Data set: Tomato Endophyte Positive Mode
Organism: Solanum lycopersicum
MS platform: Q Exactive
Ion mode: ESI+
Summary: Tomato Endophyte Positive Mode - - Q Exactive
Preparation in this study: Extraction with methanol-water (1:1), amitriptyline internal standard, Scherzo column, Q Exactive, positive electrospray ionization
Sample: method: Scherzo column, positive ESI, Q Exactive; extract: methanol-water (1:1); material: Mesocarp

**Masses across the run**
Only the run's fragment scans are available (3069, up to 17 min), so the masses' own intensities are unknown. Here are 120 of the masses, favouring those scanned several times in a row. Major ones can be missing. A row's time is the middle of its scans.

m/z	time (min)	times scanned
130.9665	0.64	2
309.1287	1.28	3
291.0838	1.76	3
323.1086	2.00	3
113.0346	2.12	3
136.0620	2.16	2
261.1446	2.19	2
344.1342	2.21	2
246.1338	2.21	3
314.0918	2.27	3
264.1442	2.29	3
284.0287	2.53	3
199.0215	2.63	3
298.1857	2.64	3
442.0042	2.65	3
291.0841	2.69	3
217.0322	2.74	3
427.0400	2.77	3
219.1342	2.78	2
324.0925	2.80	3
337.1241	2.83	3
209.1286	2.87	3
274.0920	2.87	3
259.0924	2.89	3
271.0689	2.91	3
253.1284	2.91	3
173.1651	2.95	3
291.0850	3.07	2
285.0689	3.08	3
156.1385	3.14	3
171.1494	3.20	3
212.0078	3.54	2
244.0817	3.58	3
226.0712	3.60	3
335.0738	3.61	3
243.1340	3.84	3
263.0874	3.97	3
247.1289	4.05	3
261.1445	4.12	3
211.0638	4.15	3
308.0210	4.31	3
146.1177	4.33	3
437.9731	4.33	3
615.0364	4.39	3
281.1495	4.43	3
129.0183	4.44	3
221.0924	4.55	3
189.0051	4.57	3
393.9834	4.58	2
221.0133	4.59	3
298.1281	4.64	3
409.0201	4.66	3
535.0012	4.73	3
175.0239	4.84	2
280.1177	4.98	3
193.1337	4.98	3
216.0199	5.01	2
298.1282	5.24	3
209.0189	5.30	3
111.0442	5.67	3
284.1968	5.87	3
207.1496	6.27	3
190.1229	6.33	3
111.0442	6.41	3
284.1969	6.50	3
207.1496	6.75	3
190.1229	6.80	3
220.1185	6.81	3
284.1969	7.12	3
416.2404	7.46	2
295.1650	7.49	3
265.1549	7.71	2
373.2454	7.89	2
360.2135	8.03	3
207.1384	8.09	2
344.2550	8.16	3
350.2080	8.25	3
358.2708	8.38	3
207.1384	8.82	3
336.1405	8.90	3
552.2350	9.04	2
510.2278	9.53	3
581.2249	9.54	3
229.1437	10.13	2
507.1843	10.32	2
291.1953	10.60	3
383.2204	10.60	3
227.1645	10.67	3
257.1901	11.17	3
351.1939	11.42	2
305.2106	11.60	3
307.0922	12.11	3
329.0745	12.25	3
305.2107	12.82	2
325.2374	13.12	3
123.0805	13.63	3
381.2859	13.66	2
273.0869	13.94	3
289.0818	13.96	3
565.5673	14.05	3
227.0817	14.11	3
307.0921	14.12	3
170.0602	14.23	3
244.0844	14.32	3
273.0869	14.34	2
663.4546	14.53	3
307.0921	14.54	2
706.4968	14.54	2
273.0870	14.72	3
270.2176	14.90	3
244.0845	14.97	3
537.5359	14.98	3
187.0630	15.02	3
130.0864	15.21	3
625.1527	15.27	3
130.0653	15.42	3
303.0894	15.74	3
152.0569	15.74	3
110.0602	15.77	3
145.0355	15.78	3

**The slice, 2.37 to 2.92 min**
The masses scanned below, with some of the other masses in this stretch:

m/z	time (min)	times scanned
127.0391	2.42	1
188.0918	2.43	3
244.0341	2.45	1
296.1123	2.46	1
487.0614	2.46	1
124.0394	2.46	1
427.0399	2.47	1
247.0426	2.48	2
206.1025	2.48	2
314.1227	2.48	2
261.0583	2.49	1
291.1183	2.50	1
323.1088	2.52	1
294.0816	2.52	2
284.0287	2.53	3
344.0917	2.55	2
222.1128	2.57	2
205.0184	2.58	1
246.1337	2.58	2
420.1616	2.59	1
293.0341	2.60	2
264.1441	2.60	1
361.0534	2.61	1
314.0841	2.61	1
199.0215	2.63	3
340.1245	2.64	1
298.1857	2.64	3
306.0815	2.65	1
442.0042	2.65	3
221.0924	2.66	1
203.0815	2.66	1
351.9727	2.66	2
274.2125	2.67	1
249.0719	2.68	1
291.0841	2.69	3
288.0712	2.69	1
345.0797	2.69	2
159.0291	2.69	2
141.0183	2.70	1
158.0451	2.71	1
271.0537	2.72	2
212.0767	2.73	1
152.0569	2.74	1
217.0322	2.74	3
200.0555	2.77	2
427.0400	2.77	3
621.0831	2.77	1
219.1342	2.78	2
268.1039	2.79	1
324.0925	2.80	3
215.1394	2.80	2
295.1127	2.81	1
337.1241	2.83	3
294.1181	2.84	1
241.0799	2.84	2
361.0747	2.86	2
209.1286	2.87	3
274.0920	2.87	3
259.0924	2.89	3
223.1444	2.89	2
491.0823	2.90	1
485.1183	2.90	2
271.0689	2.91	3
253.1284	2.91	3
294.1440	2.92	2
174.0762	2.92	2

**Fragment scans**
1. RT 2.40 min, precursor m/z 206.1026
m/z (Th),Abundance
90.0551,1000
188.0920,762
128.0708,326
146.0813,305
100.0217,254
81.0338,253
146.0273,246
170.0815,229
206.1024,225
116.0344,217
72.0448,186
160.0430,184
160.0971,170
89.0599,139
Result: Likely formula C8H15NO5 ([M+H]+, ion C8H16NO5+).
Ranked candidates for C8H15NO5 [M+H]+: 3-[(2,3-dihydroxy-3-methylbutanoyl)amino]propanoic acid, CC(C)(O)C(O)C(=O)NCCC(=O)O 31%; 3-[(2,4-dihydroxy-3-methylbutanoyl)amino]propanoic acid, CC(CO)C(O)C(=O)NCCC(=O)O 4%; something else 65%
Peak formulas, by exact mass: 72.0448 = C3H6NO+; 81.0338 = C5H5O+; 89.0599 = C4H9O2+; 90.0551 = C3H8NO2+; 116.0344 = C4H6NO3+ (C4H10O2 lost); 128.0708 = C6H10NO2+ (C2H6O3 lost); 146.0813 = C6H12NO3+ (C2H4O2 lost); 160.0971 = C7H14NO3+ (CH2O2 lost); 170.0815 = C8H12NO3+ (2 H2O lost); 188.0920 = C8H14NO4+ (H2O lost); 206.1024 = C8H16NO5+ precursor

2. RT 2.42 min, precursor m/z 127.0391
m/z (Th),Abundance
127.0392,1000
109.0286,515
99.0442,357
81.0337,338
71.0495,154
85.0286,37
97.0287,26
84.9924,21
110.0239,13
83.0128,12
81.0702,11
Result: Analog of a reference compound (Cc1cc(O)c(C)o1); mass difference +13.9793, +O -H2. (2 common, 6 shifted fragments) Ion C6H7O3+, neutral C6H6O3. Likely change: CH2 oxidized to a carbonyl. The link is tentative.
Peak formulas, by exact mass: 71.0495 = C4H7O+ (C2O2 lost); 81.0337 = C5H5O+ (CH2O2 lost); 83.0128 = C4H3O2+ (C2H4O lost); 84.9924 = C3HO3+ (C3H6 lost); 85.0286 = C4H5O2+ (C2H2O lost); 99.0442 = C5H7O2+ (CO lost); 109.0286 = C6H5O2+ (H2O lost); 127.0392 = C6H7O3+ precursor

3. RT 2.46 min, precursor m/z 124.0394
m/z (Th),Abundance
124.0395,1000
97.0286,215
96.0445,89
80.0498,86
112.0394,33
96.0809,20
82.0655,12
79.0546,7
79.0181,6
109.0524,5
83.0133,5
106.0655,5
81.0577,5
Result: Ion formula probably C6H6NO2+.
Peak formulas, by exact mass: 80.0498 = C5H6N+ (CO2 lost); 96.0445 = C5H6NO+ (CO lost); 97.0286 = C5H5O2+ (HCN lost); 124.0395 = C6H6NO2+ precursor

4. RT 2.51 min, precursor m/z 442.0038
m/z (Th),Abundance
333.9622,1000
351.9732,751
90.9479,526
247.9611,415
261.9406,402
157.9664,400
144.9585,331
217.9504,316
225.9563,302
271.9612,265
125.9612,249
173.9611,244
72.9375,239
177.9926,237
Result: Likely inorganic or metal-containing ion.

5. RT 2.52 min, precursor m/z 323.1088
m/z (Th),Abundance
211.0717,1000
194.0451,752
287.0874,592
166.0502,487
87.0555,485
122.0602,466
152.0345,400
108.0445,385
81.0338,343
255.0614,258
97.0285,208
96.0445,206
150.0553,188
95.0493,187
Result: Likely formula C11H18N2O9 ([M+H]+, ion C11H19N2O9+).
Ranked candidates for C11H18N2O9 [M+H]+: COC1C(C(=O)NC(CC(N)=O)C(=O)O)OC(O)C(O)C1O (in silico) 7%; CC(=O)NC1C(O)CC(O)(C(=O)O)OC1C(O)C(O)C(N)=O 4%; something else 89%
Peak formulas, by exact mass: 81.0338 = C5H5O+; 87.0555 = C3H7N2O+; 95.0493 = C6H7O+; 96.0445 = C5H6NO+; 97.0285 = C5H5O2+; 108.0445 = C6H6NO+; 122.0602 = C7H8NO+; 150.0553 = C8H8NO2+; 152.0345 = C7H6NO3+; 166.0502 = C8H8NO3+; 194.0451 = C9H8NO4+; 211.0717 = C9H11N2O4+; 255.0614 = C10H11N2O6+; 287.0874 = C11H15N2O7+ (2 H2O lost)

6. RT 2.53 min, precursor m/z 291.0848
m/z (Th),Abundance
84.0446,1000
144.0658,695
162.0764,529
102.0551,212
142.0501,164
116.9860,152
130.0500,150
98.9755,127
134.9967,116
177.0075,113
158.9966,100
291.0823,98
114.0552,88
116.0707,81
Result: Small ions: 144.0658 C6H10NO3+, 142.0501 C6H8NO3+, 130.0500 C5H8NO3+, 116.0707 C5H10NO2+, 114.0552 C5H8NO2+, 102.0551 C4H8NO2+, 84.0446 C4H6NO+. Often a marker: 84.0446 (glutamate or glutamine fragment); isomers are possible.

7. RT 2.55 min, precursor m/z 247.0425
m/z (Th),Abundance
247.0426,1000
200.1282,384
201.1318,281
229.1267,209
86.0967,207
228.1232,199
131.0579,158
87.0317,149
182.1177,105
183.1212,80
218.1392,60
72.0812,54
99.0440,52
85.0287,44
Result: Small ions: 85.0287 C4H5O2+.

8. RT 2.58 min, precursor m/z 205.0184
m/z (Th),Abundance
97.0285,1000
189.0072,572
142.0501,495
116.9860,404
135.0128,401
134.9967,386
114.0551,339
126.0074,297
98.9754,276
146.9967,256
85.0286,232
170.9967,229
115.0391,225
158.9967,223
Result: Small ions: 115.0391 C5H7O3+, 97.0285 C5H5O2+, 85.0286 C4H5O2+.

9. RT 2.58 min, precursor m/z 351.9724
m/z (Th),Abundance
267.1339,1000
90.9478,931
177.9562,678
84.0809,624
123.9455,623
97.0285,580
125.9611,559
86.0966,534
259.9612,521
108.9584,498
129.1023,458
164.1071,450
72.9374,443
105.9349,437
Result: Likely inorganic or metal-containing ion.

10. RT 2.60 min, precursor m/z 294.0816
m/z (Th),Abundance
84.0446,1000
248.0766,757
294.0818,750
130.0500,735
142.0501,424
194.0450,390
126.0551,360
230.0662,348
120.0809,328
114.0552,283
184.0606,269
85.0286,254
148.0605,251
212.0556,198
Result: Best formula C10H15NO9 as [M+H]+; not identified further.
Peak formulas, by exact mass: 84.0446 = C4H6NO+; 85.0286 = C4H5O2+; 114.0552 = C5H8NO2+; 120.0809 = C8H10N+; 126.0551 = C6H8NO2+; 130.0500 = C5H8NO3+; 142.0501 = C6H8NO3+; 148.0605 = C5H10NO4+; 184.0606 = C8H10NO4+; 194.0450 = C9H8NO4+; 212.0556 = C9H10NO5+; 230.0662 = C9H12NO6+ (CH2O2 + H2O lost); 248.0766 = C9H14NO7+ (CH2O2 lost); 294.0818 = C10H16NO9+ precursor

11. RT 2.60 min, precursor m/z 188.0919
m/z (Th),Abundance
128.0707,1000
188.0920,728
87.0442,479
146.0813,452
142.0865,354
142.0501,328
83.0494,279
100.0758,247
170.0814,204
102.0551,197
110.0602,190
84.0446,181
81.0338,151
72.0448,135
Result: The ion is C8H14NO4+.
Peak formulas, by exact mass: 72.0448 = C3H6NO+; 81.0338 = C5H5O+; 83.0494 = C5H7O+; 84.0446 = C4H6NO+; 87.0442 = C4H7O2+; 100.0758 = C5H10NO+ (C3H4O3 lost); 102.0551 = C4H8NO2+ (C4H6O2 lost); 110.0602 = C6H8NO+ (C2H6O3 lost); 128.0707 = C6H10NO2+ (C2H4O2 lost); 142.0501 = C6H8NO3+ (C2H6O lost); 142.0865 = C7H12NO2+ (CH2O2 lost); 146.0813 = C6H12NO3+ (C2H2O lost); 170.0814 = C8H12NO3+ (H2O lost); 188.0920 = C8H14NO4+ precursor

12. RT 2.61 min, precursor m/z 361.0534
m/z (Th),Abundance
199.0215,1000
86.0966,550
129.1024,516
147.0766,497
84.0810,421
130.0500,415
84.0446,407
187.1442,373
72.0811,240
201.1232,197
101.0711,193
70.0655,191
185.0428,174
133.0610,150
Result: Small ions: 147.0766 C5H11N2O3+, 130.0500 C5H8NO3+, 129.1024 C6H13N2O+, 101.0711 C4H9N2O+, 86.0966 C5H12N+, 84.0810 C5H10N+, 84.0446 C4H6NO+, 72.0811 C4H10N+, 70.0655 C4H8N+. Often a marker: 86.0966 (leucine or isoleucine immonium), 84.0810 (lysine or pipecolate immonium), 84.0446 (glutamate or glutamine fragment); isomers are possible. Candidate ion formulas, none certain: C9H15N4NaO8P+, score 0.13.

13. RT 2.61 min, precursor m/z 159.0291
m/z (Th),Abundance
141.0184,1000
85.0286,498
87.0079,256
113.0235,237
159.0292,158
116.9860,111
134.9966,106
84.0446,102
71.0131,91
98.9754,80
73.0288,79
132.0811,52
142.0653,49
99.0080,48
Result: Likely formula C6H6O5 ([M+H]+, ion C6H7O5+).
Ranked candidates for C6H6O5 [M+H]+: O=c1cc(O)oc(CO)c1O (in silico) 12%; 2-(hydroxymethyl)oxane-3,4,5-trione, O=C1COC(CO)C(=O)C1=O 7%; something else 81%
Peak formulas, by exact mass: 71.0131 = C3H3O2+ (C3H4O3 lost); 73.0288 = C3H5O2+ (C3H2O3 lost); 85.0286 = C4H5O2+ (C2H2O3 lost); 87.0079 = C3H3O3+ (C3H4O2 lost); 99.0080 = C4H3O3+ (C2H4O2 lost); 113.0235 = C5H5O3+ (CH2O2 lost); 141.0184 = C6H5O4+ (H2O lost); 159.0292 = C6H7O5+ precursor

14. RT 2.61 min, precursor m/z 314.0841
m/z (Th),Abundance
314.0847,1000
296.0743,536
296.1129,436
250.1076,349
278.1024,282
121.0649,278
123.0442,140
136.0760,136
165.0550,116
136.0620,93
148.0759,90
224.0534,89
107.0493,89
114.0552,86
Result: Ion formula probably C11H17NNaO8+. A better scan would help confirm this.
Ranked candidates for C11H17NO8 [M+Na]+: N-Fructosyl pyroglutamate, O=C(O)C1CCC(=O)N1CC1(O)OC(CO)C(O)C1O 10%; O=C(O)C1CCC(=O)N1CC1(O)OCC(O)C(O)C1O 5%; something else 85%
Peak formulas, by exact mass: 107.0493 = C7H7O+; 114.0552 = C5H8NO2+; 121.0649 = C8H9O+; 123.0442 = C7H7O2+; 136.0760 = C8H10NO+; 148.0759 = C9H10NO+; 165.0550 = C9H9O3+; 224.0534 = C8H11NNaO5+ (C3H6O3 lost); 296.0743 = C11H15NNaO7+ (H2O lost); 314.0847 = C11H17NNaO8+ precursor

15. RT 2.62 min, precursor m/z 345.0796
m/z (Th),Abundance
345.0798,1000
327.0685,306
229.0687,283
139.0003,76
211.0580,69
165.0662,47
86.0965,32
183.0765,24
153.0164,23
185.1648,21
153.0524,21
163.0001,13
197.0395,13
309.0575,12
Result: Neutral losses: H2O to 327.0685. Small ions: 86.0965 C5H12N+.

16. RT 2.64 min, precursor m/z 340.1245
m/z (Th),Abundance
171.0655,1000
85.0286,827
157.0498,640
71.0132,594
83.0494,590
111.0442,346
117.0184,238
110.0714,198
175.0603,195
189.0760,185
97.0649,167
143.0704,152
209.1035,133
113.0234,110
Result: Likely formula C12H18O10 ([M+NH4]+, ion C12H22NO10+).
Ranked candidates for C12H18O10 [M+NH4]+: Lepidimoic acid, CC1OC(O)C(OC2OC(C(=O)O)=CC(O)C2O)C(O)C1O 17%; CC(O)C(O)C(O)C(C=O)OC1OC(C(=O)O)=CC(O)C1O 3%; something else 80%
Peak formulas, by exact mass: 71.0132 = C3H3O2+; 83.0494 = C5H7O+; 85.0286 = C4H5O2+; 97.0649 = C6H9O+; 111.0442 = C6H7O2+; 113.0234 = C5H5O3+; 117.0184 = C4H5O4+; 143.0704 = C7H11O3+; 157.0498 = C7H9O4+; 171.0655 = C8H11O4+; 175.0603 = C7H11O5+; 189.0760 = C8H13O5+

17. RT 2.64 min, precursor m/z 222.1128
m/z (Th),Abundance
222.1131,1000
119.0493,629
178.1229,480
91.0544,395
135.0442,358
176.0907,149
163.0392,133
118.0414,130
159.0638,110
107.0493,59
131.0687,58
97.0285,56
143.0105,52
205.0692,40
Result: The ion is C12H16NO3+.
Peak formulas, by exact mass: 91.0544 = C7H7+; 97.0285 = C5H5O2+; 107.0493 = C7H7O+; 118.0414 = C8H6O+•; 119.0493 = C8H7O+; 135.0442 = C8H7O2+ (C4H9NO lost); 163.0392 = C9H7O3+ (C3H9N lost); 178.1229 = C11H16NO+ (CO2 lost); 222.1131 = C12H16NO3+ precursor

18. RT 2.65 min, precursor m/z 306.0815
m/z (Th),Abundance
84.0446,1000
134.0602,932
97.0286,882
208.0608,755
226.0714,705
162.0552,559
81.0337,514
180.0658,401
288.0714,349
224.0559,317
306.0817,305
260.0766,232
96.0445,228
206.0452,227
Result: Probably not a sample metabolite as such: calcium adduct ion, CaC5H20N3O9+.

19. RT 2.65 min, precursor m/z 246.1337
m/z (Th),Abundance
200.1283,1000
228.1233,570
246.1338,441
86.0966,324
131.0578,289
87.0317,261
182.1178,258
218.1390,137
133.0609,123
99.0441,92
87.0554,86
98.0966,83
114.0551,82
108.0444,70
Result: The ion is C11H20NO5+.
Peak formulas, by exact mass: 86.0966 = C5H12N+; 98.0966 = C6H12N+; 99.0441 = C5H7O2+; 108.0444 = C6H6NO+; 114.0551 = C5H8NO2+; 182.1178 = C10H16NO2+ (CH2O2 + H2O lost); 200.1283 = C10H18NO3+ (CH2O2 lost); 218.1390 = C10H20NO4+ (CO lost); 228.1233 = C11H18NO4+ (H2O lost); 246.1338 = C11H20NO5+ precursor

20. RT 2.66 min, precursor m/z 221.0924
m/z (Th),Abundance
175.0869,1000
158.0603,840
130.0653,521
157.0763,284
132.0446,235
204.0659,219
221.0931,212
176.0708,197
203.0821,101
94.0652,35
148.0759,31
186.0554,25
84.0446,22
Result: Likely formula C11H12N2O3 ([M+H]+, ion C11H13N2O3+). Likely class: Indoles and derivatives.
Ranked candidates for C11H12N2O3 [M+H]+: Oxindolylalanine, NC(CC1C(=O)Nc2ccccc21)C(=O)O 38%; O=C(O)C1CC2c3ccccc3NOC2N1 4%; 2-(3-amino-2-oxo-3,4-dihydro-1H-quinolin-4-yl)acetic acid, NC1C(=O)Nc2ccccc2C1CC(=O)O 4%; O=C(O)C1CC2(O)c3ccccc3NC2N1 3%; something else 51%
Peak formulas, by exact mass: 130.0653 = C9H8N+ (C2H5NO3 lost); 132.0446 = C8H6NO+ (C3H7NO2 lost); 157.0763 = C10H9N2+ (CH2O2 + H2O lost); 158.0603 = C10H8NO+ (CH5NO2 lost); 175.0869 = C10H11N2O+ (CH2O2 lost); 176.0708 = C10H10NO2+ (CH3NO lost); 203.0821 = C11H11N2O2+ (H2O lost); 204.0659 = C11H10NO3+ (NH3 lost); 221.0931 = C11H13N2O3+ precursor

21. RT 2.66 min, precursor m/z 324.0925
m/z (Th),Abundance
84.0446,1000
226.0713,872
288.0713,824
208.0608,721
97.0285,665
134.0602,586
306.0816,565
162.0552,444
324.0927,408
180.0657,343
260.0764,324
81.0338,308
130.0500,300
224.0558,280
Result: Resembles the [M+H]+ spectrum of a known compound (O=CC(NC(CCC(=O)O)C(=O)O)C(O)C(O)C(O)CO, m/z 310.1133); the precursor differs by +O -H2. 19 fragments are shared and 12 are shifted. Likely C11H17NO10, observed as [M+H]+. The scaffold is a hypothesis.
Peak formulas, by exact mass: 84.0446 = C4H6NO+; 97.0285 = C5H5O2+; 130.0500 = C5H8NO3+; 180.0657 = C9H10NO3+; 208.0608 = C10H10NO4+; 224.0558 = C10H10NO5+; 226.0713 = C10H12NO5+; 260.0764 = C10H14NO7+ (CH2O2 + H2O lost); 288.0713 = C11H14NO8+ (2 H2O lost); 306.0816 = C11H16NO9+ (H2O lost); 324.0927 = C11H18NO10+ precursor

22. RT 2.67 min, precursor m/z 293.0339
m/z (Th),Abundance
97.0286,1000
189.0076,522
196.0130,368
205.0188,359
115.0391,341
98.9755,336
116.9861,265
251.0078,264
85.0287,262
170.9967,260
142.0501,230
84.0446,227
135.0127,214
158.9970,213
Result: Probably not a sample metabolite as such: calcium adduct ion, CaC9H16NO5Cl+.

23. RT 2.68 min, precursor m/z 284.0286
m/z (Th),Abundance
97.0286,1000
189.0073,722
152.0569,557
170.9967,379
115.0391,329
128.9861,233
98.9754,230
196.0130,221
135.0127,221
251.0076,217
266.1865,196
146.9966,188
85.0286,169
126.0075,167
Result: Small ions: 97.0286 C5H5O2+.

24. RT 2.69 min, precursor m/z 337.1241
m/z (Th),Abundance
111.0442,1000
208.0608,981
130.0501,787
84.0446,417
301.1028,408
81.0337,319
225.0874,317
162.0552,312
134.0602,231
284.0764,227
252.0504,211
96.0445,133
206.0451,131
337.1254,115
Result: Likely formula C12H20N2O9 ([M+H]+, ion C12H21N2O9+).
Peak formulas, by exact mass: 81.0337 = C5H5O+; 84.0446 = C4H6NO+; 96.0445 = C5H6NO+; 111.0442 = C6H7O2+; 130.0501 = C5H8NO3+; 134.0602 = C8H8NO+; 162.0552 = C9H8NO2+; 206.0451 = C10H8NO4+; 208.0608 = C10H10NO4+; 225.0874 = C10H13N2O4+; 252.0504 = C11H10NO6+; 284.0764 = C12H14NO7+ (2 H2O + NH3 lost); 301.1028 = C12H17N2O7+ (2 H2O lost); 337.1254 = C12H21N2O9+ precursor

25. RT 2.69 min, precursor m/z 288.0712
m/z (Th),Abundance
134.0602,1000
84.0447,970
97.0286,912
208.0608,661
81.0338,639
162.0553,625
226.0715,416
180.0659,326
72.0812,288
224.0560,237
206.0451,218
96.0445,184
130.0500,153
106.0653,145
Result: Ion formula probably C11H14NO8+. A better scan would help confirm this.
Peak formulas, by exact mass: 72.0812 = C4H10N+; 81.0338 = C5H5O+; 84.0447 = C4H6NO+; 96.0445 = C5H6NO+; 97.0286 = C5H5O2+; 106.0653 = C7H8N+; 130.0500 = C5H8NO3+; 134.0602 = C8H8NO+; 162.0553 = C9H8NO2+; 180.0659 = C9H10NO3+; 206.0451 = C10H8NO4+; 208.0608 = C10H10NO4+ (CH4O4 lost); 224.0560 = C10H10NO5+ (CH2O2 + H2O lost); 226.0715 = C10H12NO5+ (CH2O3 lost)

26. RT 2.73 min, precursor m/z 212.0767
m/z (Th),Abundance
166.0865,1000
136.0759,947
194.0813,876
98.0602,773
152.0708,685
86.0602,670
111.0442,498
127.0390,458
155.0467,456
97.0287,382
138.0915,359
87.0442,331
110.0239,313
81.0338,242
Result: The ion is C6H14NO7+. Another ion of the same compound would help confirm this. Much of the strong signal is not assigned to this ion.

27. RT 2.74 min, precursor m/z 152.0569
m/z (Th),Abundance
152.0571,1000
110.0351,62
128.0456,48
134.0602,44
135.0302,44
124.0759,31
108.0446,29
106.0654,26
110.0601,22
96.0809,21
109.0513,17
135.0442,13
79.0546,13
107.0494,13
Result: The ion is C5H6N5O+.

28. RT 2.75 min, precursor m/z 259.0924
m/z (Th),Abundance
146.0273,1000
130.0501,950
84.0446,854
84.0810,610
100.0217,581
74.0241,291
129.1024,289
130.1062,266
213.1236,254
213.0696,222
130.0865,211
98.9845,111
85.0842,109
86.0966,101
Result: The ion is C10H15N2O6+. A better scan would help confirm this.
Peak formulas, by exact mass: 74.0241 = C2H4NO2+; 84.0446 = C4H6NO+; 84.0810 = C5H10N+; 86.0966 = C5H12N+; 129.1024 = C6H13N2O+; 130.0501 = C5H8NO3+; 130.0865 = C6H12NO2+

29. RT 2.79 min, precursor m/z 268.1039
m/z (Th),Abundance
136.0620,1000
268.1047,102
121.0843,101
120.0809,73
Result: Likely formula C10H13N5O4 ([M+H]+, ion C10H14N5O4+).
Ranked candidates for C10H13N5O4 [M+H]+: 2-(6-aminopurin-9-yl)-5-methoxyoxolane-3,4-diol, COC1OC(n2cnc3c(N)ncnc32)C(O)C1O 12%; Adenosine, Nc1ncnc2c1ncn2C1OC(CO)C(O)C1O 6%; 2-(hydroxymethyl)-5-(2-imino-1H-purin-9-yl)oxolane-3,4-diol, N=c1nc2c(c[nH]1)ncn2C1OC(CO)C(O)C1O 5%; something else 77%
Peak formulas, by exact mass: 120.0809 = C8H10N+; 136.0620 = C5H6N5+; 268.1047 = C10H14N5O4+ precursor

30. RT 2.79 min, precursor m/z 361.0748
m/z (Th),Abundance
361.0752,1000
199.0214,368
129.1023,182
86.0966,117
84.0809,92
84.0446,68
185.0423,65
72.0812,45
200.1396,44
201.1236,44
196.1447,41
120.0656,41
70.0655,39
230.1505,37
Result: Neutral losses: C6H10O5 to 199.0214, C6H8O6 to 185.0423. Small ions: 129.1023 C6H13N2O+, 120.0656 C4H10NO3+, 86.0966 C5H12N+, 84.0809 C5H10N+, 84.0446 C4H6NO+, 72.0812 C4H10N+, 70.0655 C4H8N+. Often a marker: 86.0966 (leucine or isoleucine immonium), 84.0809 (lysine or pipecolate immonium), 84.0446 (glutamate or glutamine fragment); isomers are possible.

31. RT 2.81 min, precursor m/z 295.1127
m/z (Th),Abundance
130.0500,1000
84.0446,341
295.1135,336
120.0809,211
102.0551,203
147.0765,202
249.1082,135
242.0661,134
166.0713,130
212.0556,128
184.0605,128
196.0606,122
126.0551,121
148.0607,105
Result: Ion formula probably C10H19N2O8+.
Peak formulas, by exact mass: 84.0446 = C4H6NO+; 102.0551 = C4H8NO2+; 120.0809 = C8H10N+; 126.0551 = C6H8NO2+; 130.0500 = C5H8NO3+; 147.0765 = C5H11N2O3+; 148.0607 = C5H10NO4+; 166.0713 = C5H12NO5+; 184.0605 = C8H10NO4+; 196.0606 = C9H10NO4+; 212.0556 = C9H10NO5+; 242.0661 = C10H12NO6+ (2 H2O + NH3 lost); 249.1082 = C9H17N2O6+ (CH2O2 lost); 295.1135 = C10H19N2O8+ precursor

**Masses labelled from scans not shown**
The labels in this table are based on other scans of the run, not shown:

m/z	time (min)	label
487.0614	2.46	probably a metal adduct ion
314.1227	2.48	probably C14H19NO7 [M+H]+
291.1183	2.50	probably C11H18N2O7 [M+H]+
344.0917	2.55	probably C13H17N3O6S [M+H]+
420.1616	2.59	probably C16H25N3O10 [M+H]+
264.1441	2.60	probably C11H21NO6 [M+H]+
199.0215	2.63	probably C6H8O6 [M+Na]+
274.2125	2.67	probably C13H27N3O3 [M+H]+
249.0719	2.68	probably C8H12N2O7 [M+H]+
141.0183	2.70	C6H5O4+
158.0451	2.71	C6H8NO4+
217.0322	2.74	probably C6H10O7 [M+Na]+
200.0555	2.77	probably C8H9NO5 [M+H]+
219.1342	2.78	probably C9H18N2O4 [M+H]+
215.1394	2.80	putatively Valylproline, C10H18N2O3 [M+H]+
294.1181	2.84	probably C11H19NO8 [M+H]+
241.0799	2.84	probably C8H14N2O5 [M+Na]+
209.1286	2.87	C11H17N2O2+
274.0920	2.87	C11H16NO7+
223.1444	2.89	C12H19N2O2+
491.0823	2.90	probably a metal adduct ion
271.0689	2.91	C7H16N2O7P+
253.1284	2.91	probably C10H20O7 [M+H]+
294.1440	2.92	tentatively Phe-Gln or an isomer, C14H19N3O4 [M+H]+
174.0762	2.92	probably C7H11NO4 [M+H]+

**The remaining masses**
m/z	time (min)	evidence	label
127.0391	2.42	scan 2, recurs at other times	C6H7O3+ (perhaps background, or a peak's tail)
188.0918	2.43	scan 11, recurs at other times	C8H14NO4+ (perhaps background, or a peak's tail)
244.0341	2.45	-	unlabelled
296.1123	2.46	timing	probably [M+H-H2O]+ of the molecule that gives 314.1227 (C14H19NO7)
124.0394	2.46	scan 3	tentatively C6H6NO2+
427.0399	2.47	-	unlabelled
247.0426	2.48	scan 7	unlabelled
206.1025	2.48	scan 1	probably C8H15NO5 [M+H]+
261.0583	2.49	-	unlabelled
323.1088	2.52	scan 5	probably C11H18N2O9 [M+H]+
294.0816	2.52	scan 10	probably C10H15NO9 [M+H]+
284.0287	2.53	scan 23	unlabelled
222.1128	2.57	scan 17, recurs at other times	C12H16NO3+ (perhaps background, or a peak's tail)
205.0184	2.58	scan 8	unlabelled
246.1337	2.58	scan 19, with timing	probably [M+H-H2O]+ of the molecule that gives 264.1441 (C11H21NO6)
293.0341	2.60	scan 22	probably a calcium adduct ion
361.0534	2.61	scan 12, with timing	probably [M+K]+ of the molecule that gives 340.1245 (C12H18O10)
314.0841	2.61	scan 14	tentatively C11H17NNaO8+
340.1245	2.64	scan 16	probably C12H18O10 [M+NH4]+
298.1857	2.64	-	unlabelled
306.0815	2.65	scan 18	probably a calcium adduct ion
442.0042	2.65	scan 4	probably an inorganic or metal-containing ion
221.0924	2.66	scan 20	probably C11H12N2O3 [M+H]+
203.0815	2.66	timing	probably [M+H-H2O]+ of the molecule that gives 221.0924 (C11H12N2O3)
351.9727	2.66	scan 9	probably an inorganic or metal-containing ion
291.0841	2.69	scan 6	unlabelled
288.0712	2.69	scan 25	tentatively C11H14NO8+
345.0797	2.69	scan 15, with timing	probably [M+Na]+ of the molecule that gives 340.1245 (C12H18O10)
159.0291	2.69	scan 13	probably C6H6O5 [M+H]+
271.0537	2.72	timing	probably [M+Na]+ of the molecule that gives 249.0719 (C8H12N2O7)
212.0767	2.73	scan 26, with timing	probably [M+NH4]+ of the molecule that gives 217.0322 (C6H10O7)
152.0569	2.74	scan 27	probably C5H6N5O+
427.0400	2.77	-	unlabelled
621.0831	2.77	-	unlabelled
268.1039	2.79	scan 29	probably C10H13N5O4 [M+H]+
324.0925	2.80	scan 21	probably C11H17NO10 [M+H]+
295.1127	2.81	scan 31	tentatively C10H19N2O8+
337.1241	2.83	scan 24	probably C12H20N2O9 [M+H]+
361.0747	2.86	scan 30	unlabelled
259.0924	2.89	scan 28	probably C10H15N2O6+
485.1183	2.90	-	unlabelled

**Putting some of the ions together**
- At 2.48 min, 2 masses probably come from one molecule, C14H19NO7: 314.1227 [M+H]+ and 296.1123 [M+H-H2O]+.
- At 2.60 min, 2 masses probably come from one molecule, C11H21NO6: 264.1441 [M+H]+ and 246.1337 [M+H-H2O]+.
- At 2.64 min, 3 masses probably come from one molecule, C12H18O10: 340.1245 [M+NH4]+, 345.0797 [M+Na]+ and 361.0534 [M+K]+.
- At 2.66 min, 2 masses probably come from one molecule, C11H12N2O3: 221.0924 [M+H]+ and 203.0815 [M+H-H2O]+.
- At 2.68 min, 2 masses probably come from one molecule, C8H12N2O7: 249.0719 [M+H]+ and 271.0537 [M+Na]+.
- At 2.74 min, 2 masses probably come from one molecule, C6H10O7: 217.0322 [M+Na]+ and 212.0767 [M+NH4]+.